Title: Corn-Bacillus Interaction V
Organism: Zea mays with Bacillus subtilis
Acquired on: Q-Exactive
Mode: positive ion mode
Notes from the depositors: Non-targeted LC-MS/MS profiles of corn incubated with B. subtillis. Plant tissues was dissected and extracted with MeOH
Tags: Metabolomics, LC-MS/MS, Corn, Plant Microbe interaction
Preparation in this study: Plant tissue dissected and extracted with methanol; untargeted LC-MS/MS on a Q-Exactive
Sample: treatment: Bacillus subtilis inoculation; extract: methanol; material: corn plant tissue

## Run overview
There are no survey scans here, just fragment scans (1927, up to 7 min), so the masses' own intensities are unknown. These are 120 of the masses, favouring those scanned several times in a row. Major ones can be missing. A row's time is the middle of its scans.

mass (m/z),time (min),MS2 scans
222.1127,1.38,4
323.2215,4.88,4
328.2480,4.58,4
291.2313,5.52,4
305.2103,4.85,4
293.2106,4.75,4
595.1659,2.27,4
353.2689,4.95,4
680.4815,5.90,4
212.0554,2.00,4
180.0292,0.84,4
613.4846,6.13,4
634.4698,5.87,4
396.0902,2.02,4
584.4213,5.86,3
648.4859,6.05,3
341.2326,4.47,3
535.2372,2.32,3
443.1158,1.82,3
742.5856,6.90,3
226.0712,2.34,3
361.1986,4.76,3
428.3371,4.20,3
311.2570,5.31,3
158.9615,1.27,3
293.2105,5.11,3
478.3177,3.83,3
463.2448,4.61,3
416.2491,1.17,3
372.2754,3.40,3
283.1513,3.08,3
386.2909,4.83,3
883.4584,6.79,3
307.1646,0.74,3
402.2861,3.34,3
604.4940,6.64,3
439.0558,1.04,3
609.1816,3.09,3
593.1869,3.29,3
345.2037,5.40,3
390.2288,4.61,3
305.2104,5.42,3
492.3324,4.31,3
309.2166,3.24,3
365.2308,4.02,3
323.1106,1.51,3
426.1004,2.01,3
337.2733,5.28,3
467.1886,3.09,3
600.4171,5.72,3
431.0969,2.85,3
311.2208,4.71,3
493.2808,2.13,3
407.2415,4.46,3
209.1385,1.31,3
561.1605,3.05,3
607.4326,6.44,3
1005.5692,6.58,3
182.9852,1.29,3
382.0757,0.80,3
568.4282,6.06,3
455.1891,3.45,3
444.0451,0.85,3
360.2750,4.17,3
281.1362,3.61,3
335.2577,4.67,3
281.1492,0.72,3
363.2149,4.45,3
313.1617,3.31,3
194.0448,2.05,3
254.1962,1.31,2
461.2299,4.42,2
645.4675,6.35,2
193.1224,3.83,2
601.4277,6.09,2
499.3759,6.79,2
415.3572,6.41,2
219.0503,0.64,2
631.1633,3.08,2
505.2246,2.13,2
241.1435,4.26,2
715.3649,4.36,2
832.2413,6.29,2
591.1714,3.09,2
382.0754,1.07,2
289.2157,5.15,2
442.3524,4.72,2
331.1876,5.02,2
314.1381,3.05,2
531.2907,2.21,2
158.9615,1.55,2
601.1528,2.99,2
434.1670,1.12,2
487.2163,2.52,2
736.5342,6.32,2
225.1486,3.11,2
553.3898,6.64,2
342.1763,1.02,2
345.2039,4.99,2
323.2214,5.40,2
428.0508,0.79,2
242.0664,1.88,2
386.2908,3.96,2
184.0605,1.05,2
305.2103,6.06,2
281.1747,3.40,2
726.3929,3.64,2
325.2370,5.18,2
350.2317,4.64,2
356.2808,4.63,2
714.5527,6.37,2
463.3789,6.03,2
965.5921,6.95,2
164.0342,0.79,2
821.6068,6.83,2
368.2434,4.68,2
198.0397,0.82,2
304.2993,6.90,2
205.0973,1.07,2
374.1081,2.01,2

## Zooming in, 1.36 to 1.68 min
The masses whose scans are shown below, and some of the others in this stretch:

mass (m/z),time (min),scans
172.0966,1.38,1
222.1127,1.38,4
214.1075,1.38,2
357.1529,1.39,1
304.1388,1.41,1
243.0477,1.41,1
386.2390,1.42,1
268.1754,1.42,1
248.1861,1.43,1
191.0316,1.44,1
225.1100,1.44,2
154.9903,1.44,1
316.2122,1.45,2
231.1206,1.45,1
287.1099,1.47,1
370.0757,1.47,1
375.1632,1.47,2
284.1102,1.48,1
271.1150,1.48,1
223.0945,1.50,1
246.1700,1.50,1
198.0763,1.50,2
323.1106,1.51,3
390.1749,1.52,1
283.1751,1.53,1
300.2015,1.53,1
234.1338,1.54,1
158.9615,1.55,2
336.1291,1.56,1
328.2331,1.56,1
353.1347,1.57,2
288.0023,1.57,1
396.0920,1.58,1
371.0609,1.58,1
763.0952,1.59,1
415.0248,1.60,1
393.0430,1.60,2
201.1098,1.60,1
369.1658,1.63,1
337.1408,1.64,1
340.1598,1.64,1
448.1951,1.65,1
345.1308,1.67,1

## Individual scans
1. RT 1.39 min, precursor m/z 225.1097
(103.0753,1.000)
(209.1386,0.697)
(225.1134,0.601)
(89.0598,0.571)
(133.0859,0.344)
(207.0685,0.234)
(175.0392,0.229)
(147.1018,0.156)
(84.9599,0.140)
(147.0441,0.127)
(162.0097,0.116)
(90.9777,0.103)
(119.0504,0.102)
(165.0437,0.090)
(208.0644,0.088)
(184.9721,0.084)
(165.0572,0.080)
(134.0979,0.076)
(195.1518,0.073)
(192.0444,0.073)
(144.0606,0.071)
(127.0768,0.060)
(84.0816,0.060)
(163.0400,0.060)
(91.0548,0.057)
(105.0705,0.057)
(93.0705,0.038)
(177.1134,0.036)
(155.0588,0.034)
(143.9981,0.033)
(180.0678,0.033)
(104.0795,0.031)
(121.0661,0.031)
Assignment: Low-mass fragments fit 147.1018 C7H15O3+, 89.0598 C4H9O2+. Possible markers: 89.0598 (polyethylene glycol unit). No confident formula. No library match.

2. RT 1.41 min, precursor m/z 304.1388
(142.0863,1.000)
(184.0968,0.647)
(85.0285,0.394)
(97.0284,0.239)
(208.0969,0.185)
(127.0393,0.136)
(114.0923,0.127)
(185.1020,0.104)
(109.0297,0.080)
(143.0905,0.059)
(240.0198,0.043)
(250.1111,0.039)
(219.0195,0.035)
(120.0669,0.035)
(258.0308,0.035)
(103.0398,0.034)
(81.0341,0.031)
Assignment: Likely formula C13H21NO7 ([M+H]+, ion C13H22NO7+).
Peaks:
- 85.0285: C4H5O2+
- 97.0284: C5H5O2+
- 114.0923: C6H12NO+
- 127.0393: C6H7O3+
- 142.0863: C7H12NO2+
- 184.0968: C9H14NO3+
- 208.0969: C11H14NO3+

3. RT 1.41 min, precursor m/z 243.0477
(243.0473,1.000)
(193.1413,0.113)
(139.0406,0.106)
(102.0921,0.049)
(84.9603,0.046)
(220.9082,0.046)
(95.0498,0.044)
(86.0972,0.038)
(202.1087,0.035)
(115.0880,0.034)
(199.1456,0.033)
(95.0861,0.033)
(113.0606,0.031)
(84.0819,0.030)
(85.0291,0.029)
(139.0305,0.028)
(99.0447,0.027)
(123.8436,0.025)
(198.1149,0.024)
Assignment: Low-mass fragments fit 113.0606 C6H9O2+, 99.0447 C5H7O2+, 85.0291 C4H5O2+. No confident formula. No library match.

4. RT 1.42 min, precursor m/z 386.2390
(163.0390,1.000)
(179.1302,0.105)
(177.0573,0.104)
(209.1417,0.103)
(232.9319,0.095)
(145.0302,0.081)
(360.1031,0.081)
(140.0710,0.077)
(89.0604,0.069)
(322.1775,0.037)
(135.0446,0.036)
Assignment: Low-mass fragments fit 140.0710 C7H10NO2+, 89.0604 C4H9O2+. No confident formula. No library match.

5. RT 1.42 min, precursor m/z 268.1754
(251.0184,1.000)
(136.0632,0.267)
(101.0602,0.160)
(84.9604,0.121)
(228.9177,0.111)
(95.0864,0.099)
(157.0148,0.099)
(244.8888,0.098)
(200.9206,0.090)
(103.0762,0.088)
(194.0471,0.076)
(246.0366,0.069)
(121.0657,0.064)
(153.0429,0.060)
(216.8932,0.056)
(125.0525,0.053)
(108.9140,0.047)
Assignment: Low-mass fragments fit 121.0657 C8H9O+, 103.0762 C5H11O2+, 95.0864 C7H11+. No confident formula. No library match.

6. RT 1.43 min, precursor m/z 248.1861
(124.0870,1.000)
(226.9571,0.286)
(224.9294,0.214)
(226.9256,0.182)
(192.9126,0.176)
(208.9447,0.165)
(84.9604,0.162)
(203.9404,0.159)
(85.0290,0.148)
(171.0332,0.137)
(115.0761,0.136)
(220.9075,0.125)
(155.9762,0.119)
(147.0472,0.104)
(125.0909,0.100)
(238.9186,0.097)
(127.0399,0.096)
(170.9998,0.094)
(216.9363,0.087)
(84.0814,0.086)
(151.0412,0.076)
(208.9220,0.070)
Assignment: Low-mass fragments fit 115.0761 C6H11O2+, 84.0814 C5H10N+. No confident formula. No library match.

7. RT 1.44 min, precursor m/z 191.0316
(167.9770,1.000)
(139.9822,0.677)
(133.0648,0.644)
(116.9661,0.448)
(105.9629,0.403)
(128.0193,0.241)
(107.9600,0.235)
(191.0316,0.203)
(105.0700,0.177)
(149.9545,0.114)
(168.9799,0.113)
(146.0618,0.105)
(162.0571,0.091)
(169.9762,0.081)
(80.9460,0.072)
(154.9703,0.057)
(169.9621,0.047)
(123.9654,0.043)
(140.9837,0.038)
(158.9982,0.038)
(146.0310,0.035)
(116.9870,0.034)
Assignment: The ion is C8H8NaO4+. This ion alone may not settle the call. Some main peaks are unassigned, so the spectrum may be mixed.

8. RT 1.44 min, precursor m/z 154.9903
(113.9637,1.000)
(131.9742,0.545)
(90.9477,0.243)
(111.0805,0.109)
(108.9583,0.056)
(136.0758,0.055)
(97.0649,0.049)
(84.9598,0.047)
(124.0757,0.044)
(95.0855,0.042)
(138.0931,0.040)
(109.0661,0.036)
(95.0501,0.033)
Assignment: Probably not a sample metabolite as such: iron adduct ion, FeC4H7N2O+.

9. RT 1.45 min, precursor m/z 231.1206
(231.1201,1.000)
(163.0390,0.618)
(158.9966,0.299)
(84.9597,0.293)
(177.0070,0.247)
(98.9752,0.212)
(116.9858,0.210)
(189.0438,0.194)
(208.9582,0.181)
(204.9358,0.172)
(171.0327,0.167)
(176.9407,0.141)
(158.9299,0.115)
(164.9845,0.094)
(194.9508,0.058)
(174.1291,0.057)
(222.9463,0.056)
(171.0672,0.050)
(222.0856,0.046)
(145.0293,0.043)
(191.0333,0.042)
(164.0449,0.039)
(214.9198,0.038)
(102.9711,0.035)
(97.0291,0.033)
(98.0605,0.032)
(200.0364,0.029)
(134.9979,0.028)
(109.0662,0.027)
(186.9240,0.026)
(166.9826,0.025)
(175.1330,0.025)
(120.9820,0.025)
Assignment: Ion formula probably C9H20NaO5+. This ion alone may not settle the call. Some main peaks are unassigned, so the spectrum may be mixed.

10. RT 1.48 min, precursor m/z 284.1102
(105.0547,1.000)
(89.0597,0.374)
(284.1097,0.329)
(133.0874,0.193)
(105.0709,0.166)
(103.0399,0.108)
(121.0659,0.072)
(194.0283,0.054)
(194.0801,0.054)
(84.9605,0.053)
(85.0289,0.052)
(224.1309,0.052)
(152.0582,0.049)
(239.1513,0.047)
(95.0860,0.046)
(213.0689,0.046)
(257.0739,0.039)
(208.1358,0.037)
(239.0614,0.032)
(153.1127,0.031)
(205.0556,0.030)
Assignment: Low-mass fragments fit 105.0547 C4H9O3+, 103.0399 C4H7O3+, 89.0597 C4H9O2+, 85.0289 C4H5O2+. Possible markers: 89.0597 (polyethylene glycol unit). No confident formula. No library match.

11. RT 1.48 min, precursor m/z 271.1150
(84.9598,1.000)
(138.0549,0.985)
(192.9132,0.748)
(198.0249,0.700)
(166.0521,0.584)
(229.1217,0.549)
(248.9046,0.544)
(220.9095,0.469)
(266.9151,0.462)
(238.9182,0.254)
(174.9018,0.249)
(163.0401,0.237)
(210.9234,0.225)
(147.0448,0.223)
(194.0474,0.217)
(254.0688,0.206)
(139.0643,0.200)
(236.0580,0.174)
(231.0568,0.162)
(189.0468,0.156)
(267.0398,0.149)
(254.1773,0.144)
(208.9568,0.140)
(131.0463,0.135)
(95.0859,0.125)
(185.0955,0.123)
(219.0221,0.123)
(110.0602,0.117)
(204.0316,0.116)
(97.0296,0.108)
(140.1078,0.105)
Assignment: Low-mass fragments fit 110.0602 C6H8NO+, 95.0859 C7H11+. No confident formula. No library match.

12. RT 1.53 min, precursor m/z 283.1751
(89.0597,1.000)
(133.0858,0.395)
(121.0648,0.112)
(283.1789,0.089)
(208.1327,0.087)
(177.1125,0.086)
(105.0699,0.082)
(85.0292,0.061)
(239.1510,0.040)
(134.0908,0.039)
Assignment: [M+H]+ of C12H26O7. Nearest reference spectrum Hexaethylene glycol, OCCOCCOCCOCCOCCOCCO; the fit is partial, so an isomer is as likely.
Peaks:
- 89.0597: C4H9O2+
- 177.1125: C8H17O4+

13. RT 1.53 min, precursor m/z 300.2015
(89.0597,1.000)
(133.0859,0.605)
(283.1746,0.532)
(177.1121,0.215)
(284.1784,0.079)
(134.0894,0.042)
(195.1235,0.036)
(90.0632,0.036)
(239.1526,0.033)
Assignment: Comes out with scan 12, and the two masses fit one molecule, C12H26O7, as [M+H]+ there and [M+NH4]+ here. Hexaethylene glycol, OCCOCCOCCOCCOCCOCCO; C12H26O7, [M+NH4]+. No standard was run.
Peaks:
- 89.0597: C4H9O2+ (piece *CCOCCO)
- 283.1746: C12H27O7+
Possible structures for C12H26O7 [M+NH4]+ (probability):
- 94% Hexaethylene glycol, OCCOCCOCCOCCOCCOCCO
- 6% something else

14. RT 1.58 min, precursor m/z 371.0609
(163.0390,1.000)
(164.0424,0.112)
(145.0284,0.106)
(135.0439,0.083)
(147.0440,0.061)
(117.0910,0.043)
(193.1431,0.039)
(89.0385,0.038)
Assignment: Likely formula C15H14O11 ([M+H]+, ion C15H15O11+).
Peaks:
- 135.0439: C8H7O2+
- 145.0284: C9H5O2+
- 147.0440: C9H7O2+
- 163.0390: C9H7O3+
Possible structures for C15H14O11 [M+H]+ (probability):
- 17% 2-O-Caffeoylhydroxycitric acid, O=C(O)CC(O)(C(=O)O)C(OC(=O)C=Cc1ccc(O)c(O)c1)C(=O)O
- 83% something else

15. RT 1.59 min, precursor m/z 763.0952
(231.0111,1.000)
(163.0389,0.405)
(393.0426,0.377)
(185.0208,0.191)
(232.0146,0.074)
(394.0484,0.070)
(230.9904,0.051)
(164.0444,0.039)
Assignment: Appears at about the same time as scan 14, and the two masses fit one molecule, C15H14O11, as [M+H]+ there and [2M+Na]+ here. That would make the ion C30H28NaO22+.
Peaks:
- 163.0389: C9H7O3+
- 185.0208: C9H6NaO3+
- 231.0111: C6H8NaO8+
- 393.0426: C15H14NaO11+

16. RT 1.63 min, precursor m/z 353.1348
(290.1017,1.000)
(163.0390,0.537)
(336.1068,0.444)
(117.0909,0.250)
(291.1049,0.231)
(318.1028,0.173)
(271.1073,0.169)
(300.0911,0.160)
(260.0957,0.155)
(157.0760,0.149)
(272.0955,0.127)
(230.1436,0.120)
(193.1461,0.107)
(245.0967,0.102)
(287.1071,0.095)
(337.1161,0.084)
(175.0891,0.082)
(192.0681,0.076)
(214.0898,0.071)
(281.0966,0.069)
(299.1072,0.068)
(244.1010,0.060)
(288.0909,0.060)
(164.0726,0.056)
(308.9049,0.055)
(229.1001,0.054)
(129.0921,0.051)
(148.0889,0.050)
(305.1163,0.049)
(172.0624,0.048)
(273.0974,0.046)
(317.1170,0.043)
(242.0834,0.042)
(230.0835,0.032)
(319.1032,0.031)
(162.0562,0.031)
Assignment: Ion formula probably C16H21N2O7+. The call may need more than this one scan.
Peaks:
- 117.0909: C6H13O2+
- 157.0760: C10H9N2+
- 163.0390: C9H7O3+
- 193.1461: C12H19NO+•
- 271.1073: C15H15N2O3+
- 290.1017: C15H16NO5+
- 336.1068: C16H18NO7+

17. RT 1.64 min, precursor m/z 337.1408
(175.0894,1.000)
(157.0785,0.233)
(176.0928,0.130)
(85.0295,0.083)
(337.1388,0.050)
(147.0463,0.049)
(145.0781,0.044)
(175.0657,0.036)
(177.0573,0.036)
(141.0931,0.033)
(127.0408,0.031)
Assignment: Neutral losses: C6H10O5 to 175.0894, C6H12O6 to 157.0785. No confident formula. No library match.

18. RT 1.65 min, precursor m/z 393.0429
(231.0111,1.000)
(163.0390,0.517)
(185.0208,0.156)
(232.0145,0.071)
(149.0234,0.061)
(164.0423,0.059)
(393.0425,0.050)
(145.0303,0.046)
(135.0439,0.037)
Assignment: Comes out with scan 14, and together they fit one molecule, C15H14O11, as [M+H]+ there and [M+Na]+ here. [M+Na]+ of C15H14O11; best candidate, uncertain: 2-O-Caffeoylhydroxycitric acid, O=C(O)CC(O)(C(=O)O)C(OC(=O)C=Cc1ccc(O)c(O)c1)C(=O)O.
Peaks:
- 149.0234: C8H5O3+
- 163.0390: C9H7O3+
- 185.0208: C9H6NaO3+
- 231.0111: C6H8NaO8+
- 393.0425: C15H14NaO11+ (precursor)
Possible structures for C15H14O11 [M+Na]+ (probability):
- 59% 2-O-Caffeoylhydroxycitric acid, O=C(O)CC(O)(C(=O)O)C(OC(=O)C=Cc1ccc(O)c(O)c1)C(=O)O
- 41% something else

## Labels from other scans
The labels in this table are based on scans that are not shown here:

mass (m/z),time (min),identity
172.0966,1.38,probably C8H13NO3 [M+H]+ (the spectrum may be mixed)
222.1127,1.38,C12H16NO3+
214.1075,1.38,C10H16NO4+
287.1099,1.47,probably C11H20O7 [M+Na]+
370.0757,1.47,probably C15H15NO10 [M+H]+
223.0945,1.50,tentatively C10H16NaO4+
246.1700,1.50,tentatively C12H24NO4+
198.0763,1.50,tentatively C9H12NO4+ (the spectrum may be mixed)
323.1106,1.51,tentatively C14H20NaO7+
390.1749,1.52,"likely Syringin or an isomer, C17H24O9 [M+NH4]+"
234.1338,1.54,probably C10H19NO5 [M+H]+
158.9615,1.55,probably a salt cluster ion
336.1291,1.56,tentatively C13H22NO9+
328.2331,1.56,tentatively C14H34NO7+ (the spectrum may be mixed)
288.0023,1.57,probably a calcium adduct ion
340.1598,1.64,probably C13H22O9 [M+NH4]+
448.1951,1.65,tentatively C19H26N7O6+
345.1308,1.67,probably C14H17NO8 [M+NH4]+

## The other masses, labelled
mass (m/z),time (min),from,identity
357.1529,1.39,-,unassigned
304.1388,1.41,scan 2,probably C13H21NO7 [M+H]+
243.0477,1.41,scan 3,unassigned
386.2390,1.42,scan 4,unassigned
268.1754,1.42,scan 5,unassigned
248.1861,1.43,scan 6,unassigned
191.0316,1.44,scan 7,probably C8H8NaO4+ (the spectrum may be mixed)
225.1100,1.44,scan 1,unassigned
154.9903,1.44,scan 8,probably an iron adduct ion
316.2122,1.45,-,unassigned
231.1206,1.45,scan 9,tentatively C9H20NaO5+ (the spectrum may be mixed)
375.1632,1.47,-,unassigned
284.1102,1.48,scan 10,unassigned
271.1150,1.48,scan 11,unassigned
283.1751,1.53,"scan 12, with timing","probably [M+H]+ of the molecule that gives 300.2015 (Hexaethylene glycol), usually a lab contaminant"
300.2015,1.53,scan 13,"Hexaethylene glycol, C12H26O7 [M+NH4]+, usually a lab contaminant"
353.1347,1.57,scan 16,tentatively C16H21N2O7+
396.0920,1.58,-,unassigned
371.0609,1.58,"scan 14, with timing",probably [M+H]+ of the molecule that gives 393.0430 (tentatively 2-O-Caffeoylhydroxycitric acid)
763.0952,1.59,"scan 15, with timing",probably [2M+Na]+ of the molecule that gives 393.0430 (tentatively 2-O-Caffeoylhydroxycitric acid)
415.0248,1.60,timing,probably [M+2Na-H]+ of the molecule that gives 393.0430 (tentatively 2-O-Caffeoylhydroxycitric acid)
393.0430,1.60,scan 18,"tentatively 2-O-Caffeoylhydroxycitric acid, C15H14O11 [M+Na]+"
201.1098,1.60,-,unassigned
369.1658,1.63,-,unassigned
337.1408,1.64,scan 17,unassigned

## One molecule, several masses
- At 1.53 min, 2 masses probably come from one molecule, Hexaethylene glycol (C12H26O7), usually a lab contaminant: 300.2015 [M+NH4]+ and 283.1751 [M+H]+.
- At 1.60 min, 4 masses probably come from one molecule, tentatively 2-O-Caffeoylhydroxycitric acid (C15H14O11): 393.0430 [M+Na]+, 371.0609 [M+H]+, 415.0248 [M+2Na-H]+ and 763.0952 [2M+Na]+.